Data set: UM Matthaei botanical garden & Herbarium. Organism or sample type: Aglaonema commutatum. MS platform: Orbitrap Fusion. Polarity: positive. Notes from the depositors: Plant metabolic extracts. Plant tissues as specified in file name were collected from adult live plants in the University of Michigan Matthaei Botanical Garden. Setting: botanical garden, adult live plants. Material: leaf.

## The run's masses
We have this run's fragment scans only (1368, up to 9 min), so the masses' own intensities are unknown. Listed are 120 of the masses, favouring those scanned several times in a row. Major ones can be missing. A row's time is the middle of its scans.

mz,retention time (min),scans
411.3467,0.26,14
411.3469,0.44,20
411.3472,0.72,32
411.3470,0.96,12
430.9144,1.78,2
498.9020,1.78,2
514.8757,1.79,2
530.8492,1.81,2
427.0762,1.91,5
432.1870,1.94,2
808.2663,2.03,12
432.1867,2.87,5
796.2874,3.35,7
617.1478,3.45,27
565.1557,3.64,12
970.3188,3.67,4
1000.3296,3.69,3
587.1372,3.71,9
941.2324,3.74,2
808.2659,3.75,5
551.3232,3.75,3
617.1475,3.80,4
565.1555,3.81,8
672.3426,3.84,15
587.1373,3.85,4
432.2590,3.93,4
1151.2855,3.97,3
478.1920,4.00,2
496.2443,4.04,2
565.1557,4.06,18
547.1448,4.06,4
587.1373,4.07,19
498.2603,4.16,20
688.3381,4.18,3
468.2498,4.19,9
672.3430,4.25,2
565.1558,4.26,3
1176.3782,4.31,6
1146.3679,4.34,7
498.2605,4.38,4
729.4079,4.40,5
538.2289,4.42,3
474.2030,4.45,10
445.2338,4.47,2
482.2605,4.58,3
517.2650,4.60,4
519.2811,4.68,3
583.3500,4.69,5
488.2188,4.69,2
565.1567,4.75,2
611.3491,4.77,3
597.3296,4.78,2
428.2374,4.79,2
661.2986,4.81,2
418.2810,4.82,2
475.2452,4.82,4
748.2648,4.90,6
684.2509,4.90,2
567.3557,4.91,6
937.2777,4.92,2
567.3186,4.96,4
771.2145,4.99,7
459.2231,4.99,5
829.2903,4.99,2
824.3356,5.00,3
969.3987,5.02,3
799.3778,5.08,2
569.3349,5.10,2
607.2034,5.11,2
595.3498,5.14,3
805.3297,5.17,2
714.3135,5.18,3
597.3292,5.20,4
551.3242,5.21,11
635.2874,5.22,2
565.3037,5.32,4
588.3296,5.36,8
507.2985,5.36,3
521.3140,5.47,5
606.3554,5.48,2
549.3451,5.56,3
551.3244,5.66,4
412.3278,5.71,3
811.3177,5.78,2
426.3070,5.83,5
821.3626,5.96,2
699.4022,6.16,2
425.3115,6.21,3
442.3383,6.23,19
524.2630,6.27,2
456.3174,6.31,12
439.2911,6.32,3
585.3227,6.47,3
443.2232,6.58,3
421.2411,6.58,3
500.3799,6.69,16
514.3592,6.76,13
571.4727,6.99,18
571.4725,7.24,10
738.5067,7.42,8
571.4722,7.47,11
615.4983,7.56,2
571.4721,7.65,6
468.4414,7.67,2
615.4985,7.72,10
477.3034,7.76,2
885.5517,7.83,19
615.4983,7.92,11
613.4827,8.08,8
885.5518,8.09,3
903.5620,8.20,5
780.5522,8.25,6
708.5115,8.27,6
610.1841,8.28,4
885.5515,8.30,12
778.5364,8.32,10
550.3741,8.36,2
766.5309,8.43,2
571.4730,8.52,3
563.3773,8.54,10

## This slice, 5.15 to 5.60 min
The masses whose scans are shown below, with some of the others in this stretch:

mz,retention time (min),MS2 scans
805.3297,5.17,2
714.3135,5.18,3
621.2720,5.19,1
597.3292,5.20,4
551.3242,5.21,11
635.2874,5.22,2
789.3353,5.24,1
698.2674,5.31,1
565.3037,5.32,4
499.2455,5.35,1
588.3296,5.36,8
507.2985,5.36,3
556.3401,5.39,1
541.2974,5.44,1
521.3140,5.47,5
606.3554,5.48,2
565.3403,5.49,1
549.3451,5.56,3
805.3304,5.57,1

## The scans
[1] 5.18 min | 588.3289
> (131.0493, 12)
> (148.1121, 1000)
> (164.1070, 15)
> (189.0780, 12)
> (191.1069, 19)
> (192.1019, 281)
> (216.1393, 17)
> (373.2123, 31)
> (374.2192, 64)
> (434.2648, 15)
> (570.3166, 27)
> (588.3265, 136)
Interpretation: Low-mass fragments fit 148.1121 C10H14N+. Candidate ion formulas, none certain: C29H51NO9P+, score 0.71; C31H46N3O8+, score 0.24. Top candidate: [M+H]+ of C29H50NO9P.

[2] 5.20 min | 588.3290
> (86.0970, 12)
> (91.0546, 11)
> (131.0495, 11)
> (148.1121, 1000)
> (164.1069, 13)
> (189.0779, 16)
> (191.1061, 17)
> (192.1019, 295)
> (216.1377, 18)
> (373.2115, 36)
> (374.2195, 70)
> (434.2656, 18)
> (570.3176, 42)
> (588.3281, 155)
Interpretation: Low-mass fragments fit 148.1121 C10H14N+. Candidate ion formulas, none certain: C29H51NO9P+, score 0.70; C31H46N3O8+, score 0.25. Top candidate: [M+H]+ of C29H50NO9P.

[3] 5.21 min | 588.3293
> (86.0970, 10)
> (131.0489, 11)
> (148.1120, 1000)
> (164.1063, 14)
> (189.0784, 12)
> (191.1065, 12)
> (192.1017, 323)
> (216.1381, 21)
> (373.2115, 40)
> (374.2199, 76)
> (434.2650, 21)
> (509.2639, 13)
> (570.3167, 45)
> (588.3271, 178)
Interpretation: Low-mass fragments fit 148.1120 C10H14N+. Candidate ion formulas, none certain: C29H51NO9P+, score 0.71; C31H46N3O8+, score 0.25. Top candidate: [M+H]+ of C29H50NO9P.

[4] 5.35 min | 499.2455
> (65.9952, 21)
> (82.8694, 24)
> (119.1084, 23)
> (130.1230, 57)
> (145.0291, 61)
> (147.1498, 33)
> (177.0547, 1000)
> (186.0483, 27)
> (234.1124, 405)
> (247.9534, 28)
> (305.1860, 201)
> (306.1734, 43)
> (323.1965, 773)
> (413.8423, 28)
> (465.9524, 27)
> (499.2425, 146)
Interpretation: Likely formula C27H34N2O7 ([M+H]+, ion C27H35N2O7+). Likely class: Cinnamic acids and derivatives.
Candidates for C27H34N2O7 [M+H]+, with the chance of each:
- COc1cc(C=CC(=O)NCCCN(CCCCO)C(=O)C=Cc2ccc(O)c(OC)c2)ccc1O (in silico) (0.19)
- COc1cc(C=CC(=O)N(CCCCNCCCO)C(=O)C=Cc2ccc(O)c(OC)c2)ccc1O (in silico) (0.03)
- not listed (0.78)

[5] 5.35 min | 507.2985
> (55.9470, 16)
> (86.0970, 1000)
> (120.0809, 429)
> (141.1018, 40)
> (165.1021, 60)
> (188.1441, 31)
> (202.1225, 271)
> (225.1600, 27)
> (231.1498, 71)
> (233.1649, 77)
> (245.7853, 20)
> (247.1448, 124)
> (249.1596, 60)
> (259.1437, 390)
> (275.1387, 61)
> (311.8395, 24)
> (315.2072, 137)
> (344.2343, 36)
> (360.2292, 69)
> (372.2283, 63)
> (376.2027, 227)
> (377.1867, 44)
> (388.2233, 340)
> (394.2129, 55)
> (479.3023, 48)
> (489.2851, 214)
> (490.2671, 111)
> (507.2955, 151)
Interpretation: Fragment formulas: 388.2233 C21H30N3O4+, 259.1437 C15H19N2O2+, 120.0809 C8H10N+, 86.0970 C5H12N+. Likely formula C29H38N4O4 ([M+H]+, ion C29H39N4O4+).
Candidates, with the chance of each:
- CCC(C)C1NC(=O)C(NC(=O)C(N)Cc2ccccc2)C(C(C)C)Oc2ccc(cc2)C=CNC1=O as [M+H]+ (in silico) (0.06)
- CC(C)CC1NC(=O)C(NC(=O)C(N)Cc2ccccc2)C(C(C)C)Oc2ccc(cc2)C(O)CNC1=O as [M+H-H2O]+ (0.04)
- not listed (0.90)

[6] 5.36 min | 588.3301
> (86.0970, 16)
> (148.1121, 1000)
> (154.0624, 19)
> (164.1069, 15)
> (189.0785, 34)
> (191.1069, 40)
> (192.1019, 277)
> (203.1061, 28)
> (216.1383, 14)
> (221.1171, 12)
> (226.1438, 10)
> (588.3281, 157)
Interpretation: Low-mass fragments fit 148.1121 C10H14N+. Candidate ion formulas, none certain: C29H51NO9P+, score 0.63. Top candidate: [M+H]+ of C29H50NO9P.

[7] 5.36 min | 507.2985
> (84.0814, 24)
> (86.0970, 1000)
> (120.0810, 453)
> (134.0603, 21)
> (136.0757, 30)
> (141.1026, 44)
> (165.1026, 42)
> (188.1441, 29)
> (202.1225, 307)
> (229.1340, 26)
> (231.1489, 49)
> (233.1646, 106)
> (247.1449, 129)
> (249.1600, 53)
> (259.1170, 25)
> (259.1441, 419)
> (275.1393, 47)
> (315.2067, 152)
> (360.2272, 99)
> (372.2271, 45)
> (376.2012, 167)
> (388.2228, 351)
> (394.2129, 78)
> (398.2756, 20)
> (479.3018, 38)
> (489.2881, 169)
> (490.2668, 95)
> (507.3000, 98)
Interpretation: Likely formula C29H38N4O4 ([M+H]+, ion C29H39N4O4+).
Candidates, with the chance of each:
- CCC(C)C1NC(=O)C(NC(=O)C(N)Cc2ccccc2)C(C(C)C)Oc2ccc(cc2)C=CNC1=O as [M+H]+ (in silico) (0.06)
- CC(C)CC1NC(=O)C(NC(=O)C(N)Cc2ccccc2)C(C(C)C)Oc2ccc(cc2)C(O)CNC1=O as [M+H-H2O]+ (0.04)
- not listed (0.90)

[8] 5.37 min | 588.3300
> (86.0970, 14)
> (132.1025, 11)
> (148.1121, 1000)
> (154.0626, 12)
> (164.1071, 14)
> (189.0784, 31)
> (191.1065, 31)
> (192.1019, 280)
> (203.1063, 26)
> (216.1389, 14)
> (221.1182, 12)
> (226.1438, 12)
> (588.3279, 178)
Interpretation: Low-mass fragments fit 148.1121 C10H14N+. Candidate ion formulas, none certain: C29H51NO9P+, score 0.66. Top candidate: [M+H]+ of C29H50NO9P.

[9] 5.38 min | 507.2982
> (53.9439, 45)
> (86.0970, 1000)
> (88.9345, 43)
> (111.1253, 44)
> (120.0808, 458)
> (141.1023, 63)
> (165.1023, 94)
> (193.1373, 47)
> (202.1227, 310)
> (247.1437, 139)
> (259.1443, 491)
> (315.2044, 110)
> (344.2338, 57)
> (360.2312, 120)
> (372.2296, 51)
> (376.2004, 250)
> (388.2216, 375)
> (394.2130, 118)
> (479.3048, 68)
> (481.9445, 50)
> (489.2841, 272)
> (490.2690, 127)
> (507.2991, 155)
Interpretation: Likely formula C29H38N4O4 ([M+H]+, ion C29H39N4O4+).
Candidates, with the chance of each:
- CCC(C)C1NC(=O)C(NC(=O)C(N)Cc2ccccc2)C(C(C)C)Oc2ccc(cc2)C=CNC1=O as [M+H]+ (in silico) (0.06)
- CC(C)CC1NC(=O)C(NC(=O)C(N)Cc2ccccc2)C(C(C)C)Oc2ccc(cc2)C(O)CNC1=O as [M+H-H2O]+ (0.04)
- not listed (0.90)

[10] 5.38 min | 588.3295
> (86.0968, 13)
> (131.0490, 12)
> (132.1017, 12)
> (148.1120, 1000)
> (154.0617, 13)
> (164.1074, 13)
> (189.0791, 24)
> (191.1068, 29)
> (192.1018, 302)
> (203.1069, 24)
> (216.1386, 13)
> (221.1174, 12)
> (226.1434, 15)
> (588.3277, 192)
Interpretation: Low-mass fragments fit 148.1120 C10H14N+. Candidate ion formulas, none certain: C29H51NO9P+, score 0.45; C31H46N3O8+, score 0.09.

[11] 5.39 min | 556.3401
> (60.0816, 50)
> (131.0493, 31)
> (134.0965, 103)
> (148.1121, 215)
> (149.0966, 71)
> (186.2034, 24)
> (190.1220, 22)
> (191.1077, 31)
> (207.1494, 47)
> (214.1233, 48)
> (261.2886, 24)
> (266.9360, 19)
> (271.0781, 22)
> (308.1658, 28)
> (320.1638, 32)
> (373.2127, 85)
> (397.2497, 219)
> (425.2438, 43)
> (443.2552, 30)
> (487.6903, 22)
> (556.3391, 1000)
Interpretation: Low-mass fragments fit 149.0966 C10H13O+, 148.1121 C10H14N+, 134.0965 C9H12N+, 60.0816 C3H10N+.

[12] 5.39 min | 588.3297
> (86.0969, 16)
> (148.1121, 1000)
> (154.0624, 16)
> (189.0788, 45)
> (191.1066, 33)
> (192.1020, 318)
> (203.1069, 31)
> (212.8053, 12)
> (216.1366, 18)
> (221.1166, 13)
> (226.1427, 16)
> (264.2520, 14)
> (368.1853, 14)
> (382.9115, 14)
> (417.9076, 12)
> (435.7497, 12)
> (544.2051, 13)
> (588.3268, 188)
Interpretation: Low-mass fragments fit 148.1121 C10H14N+. Candidate ion formulas, none certain: C29H51NO9P+, score 0.40.

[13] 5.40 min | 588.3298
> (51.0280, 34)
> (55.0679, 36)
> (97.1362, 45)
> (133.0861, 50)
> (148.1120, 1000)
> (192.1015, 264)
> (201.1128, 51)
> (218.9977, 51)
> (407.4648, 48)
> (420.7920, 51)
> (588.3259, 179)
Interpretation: Peaks explained: 192.1015 C11H14NO2+, 148.1120 C10H14N+. Best ion formula, uncertain: C32H42N7O4+.

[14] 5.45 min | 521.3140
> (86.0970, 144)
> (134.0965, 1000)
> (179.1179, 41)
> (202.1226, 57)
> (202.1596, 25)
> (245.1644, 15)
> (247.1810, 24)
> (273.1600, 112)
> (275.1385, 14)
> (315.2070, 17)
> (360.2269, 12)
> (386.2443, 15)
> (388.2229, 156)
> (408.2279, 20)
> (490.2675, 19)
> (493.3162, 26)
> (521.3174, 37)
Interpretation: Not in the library, but it fragments like cyFLLY-dc (CC(C)CC1NC(=O)C(NC(=O)C(N)Cc2ccccc2)C(C(C)C)Oc2ccc(cc2)C=CNC1=O) offset by +14.0157 = +CH2. So [M+H]+ of C30H40N4O4. The link is tentative.

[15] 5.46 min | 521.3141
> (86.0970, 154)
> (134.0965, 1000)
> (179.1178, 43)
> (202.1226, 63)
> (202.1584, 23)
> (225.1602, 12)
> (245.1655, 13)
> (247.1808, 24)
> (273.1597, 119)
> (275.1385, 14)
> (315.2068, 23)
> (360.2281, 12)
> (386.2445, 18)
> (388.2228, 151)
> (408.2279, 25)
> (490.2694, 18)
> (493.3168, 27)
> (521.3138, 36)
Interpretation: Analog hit: cyFLLY-dc | CC(C)CC1NC(=O)C(NC(=O)C(N)Cc2ccccc2)C(C(C)C)Oc2ccc(cc2)C=CNC1=O | [M+H]+ | delta +14.0157 | +CH2. That gives C30H40N4O4 ([M+H]+). The link is tentative.

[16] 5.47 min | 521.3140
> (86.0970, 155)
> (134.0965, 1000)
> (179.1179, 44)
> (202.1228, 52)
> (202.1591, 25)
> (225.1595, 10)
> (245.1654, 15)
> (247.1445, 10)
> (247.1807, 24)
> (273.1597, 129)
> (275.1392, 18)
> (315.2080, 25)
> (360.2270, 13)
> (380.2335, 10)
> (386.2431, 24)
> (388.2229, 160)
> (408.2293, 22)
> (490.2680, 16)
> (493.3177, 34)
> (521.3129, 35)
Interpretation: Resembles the [M+H]+ spectrum of cyFLLY-dc (CC(C)CC1NC(=O)C(NC(=O)C(N)Cc2ccccc2)C(C(C)C)Oc2ccc(cc2)C=CNC1=O, m/z 507.2966); the precursor differs by +CH2. That gives C30H40N4O4 ([M+H]+). Treat the relationship as a lead only.

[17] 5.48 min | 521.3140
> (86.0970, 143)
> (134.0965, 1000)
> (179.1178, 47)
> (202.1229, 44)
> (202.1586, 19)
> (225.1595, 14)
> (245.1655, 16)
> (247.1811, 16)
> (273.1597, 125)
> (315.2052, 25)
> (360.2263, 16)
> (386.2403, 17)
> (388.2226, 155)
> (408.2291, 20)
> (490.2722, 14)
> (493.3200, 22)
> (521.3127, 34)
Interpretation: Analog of cyFLLY-dc (CC(C)CC1NC(=O)C(NC(=O)C(N)Cc2ccccc2)C(C(C)C)Oc2ccc(cc2)C=CNC1=O); mass difference +14.0157, +CH2. That gives C30H40N4O4 ([M+H]+). The scaffold is a hypothesis.

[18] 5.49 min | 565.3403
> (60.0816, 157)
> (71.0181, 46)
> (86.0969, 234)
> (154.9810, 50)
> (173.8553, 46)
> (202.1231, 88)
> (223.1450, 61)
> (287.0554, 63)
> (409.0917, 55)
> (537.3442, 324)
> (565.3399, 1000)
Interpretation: Mass differences fit CO to 537.3442. Low-mass fragments fit 86.0969 C5H12N+, 60.0816 C3H10N+. Commonly read as 86.0969 (leucine or isoleucine immonium), though other structures fit.

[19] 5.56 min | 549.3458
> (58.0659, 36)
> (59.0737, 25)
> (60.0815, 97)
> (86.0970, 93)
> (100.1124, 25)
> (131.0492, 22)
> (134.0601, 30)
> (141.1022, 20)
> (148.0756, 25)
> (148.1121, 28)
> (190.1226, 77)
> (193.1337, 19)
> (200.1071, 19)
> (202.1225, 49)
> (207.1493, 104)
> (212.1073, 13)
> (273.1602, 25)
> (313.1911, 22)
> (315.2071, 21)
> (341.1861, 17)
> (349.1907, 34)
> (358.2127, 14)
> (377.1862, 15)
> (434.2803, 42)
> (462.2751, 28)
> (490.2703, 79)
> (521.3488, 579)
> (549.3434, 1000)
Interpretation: Mass differences fit CO to 521.3488, C3H9N to 490.2703. Low-mass fragments fit 86.0970 C5H12N+, 60.0815 C3H10N+, 58.0659 C3H8N+. Commonly read as 86.0970 (leucine or isoleucine immonium), though other structures fit.

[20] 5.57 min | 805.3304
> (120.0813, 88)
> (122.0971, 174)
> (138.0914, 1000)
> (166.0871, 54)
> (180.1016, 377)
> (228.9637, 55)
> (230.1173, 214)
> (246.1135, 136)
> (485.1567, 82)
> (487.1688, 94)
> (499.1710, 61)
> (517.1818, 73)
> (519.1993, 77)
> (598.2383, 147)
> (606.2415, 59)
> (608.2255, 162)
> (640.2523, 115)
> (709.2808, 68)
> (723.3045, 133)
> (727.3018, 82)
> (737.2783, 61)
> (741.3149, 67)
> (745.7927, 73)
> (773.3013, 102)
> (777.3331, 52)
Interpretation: Mass differences fit CH4O to 773.3013. Best ion formula, uncertain: C41H49N4O13+. A better scan would help confirm this.
Candidates for C41H48N4O13 [M+H]+, with the chance of each:
- Ep-PxB-5, C=CC1=C(C)C(=Cc2[nH]c(C3c4[nH]c(Cc5[nH]c(C=O)c(C)c5CCOC5OC(CO)C(O)C(O)C5O)c(C)c4C(=O)C3C(=O)OC)c(CCC(=O)O)c2C)NC1=O (0.36)
- not listed (0.64)

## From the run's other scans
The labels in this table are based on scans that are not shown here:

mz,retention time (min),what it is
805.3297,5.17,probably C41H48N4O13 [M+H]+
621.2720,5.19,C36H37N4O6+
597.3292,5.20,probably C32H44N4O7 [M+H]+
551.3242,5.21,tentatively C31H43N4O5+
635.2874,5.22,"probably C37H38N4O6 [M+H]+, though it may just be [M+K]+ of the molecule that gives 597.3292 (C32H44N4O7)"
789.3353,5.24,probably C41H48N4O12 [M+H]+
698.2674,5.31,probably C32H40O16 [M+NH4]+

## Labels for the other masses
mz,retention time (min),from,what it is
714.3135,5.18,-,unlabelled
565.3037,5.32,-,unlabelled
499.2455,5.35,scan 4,probably C27H34N2O7 [M+H]+
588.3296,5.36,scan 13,tentatively C32H42N7O4+
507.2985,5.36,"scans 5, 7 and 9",probably C29H38N4O4 [M+H]+
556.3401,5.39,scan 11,unlabelled
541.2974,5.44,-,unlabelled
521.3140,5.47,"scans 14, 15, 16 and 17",probably C30H40N4O4 [M+H]+
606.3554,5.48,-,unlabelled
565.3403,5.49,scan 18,unlabelled
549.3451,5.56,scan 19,unlabelled
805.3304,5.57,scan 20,tentatively C41H49N4O13+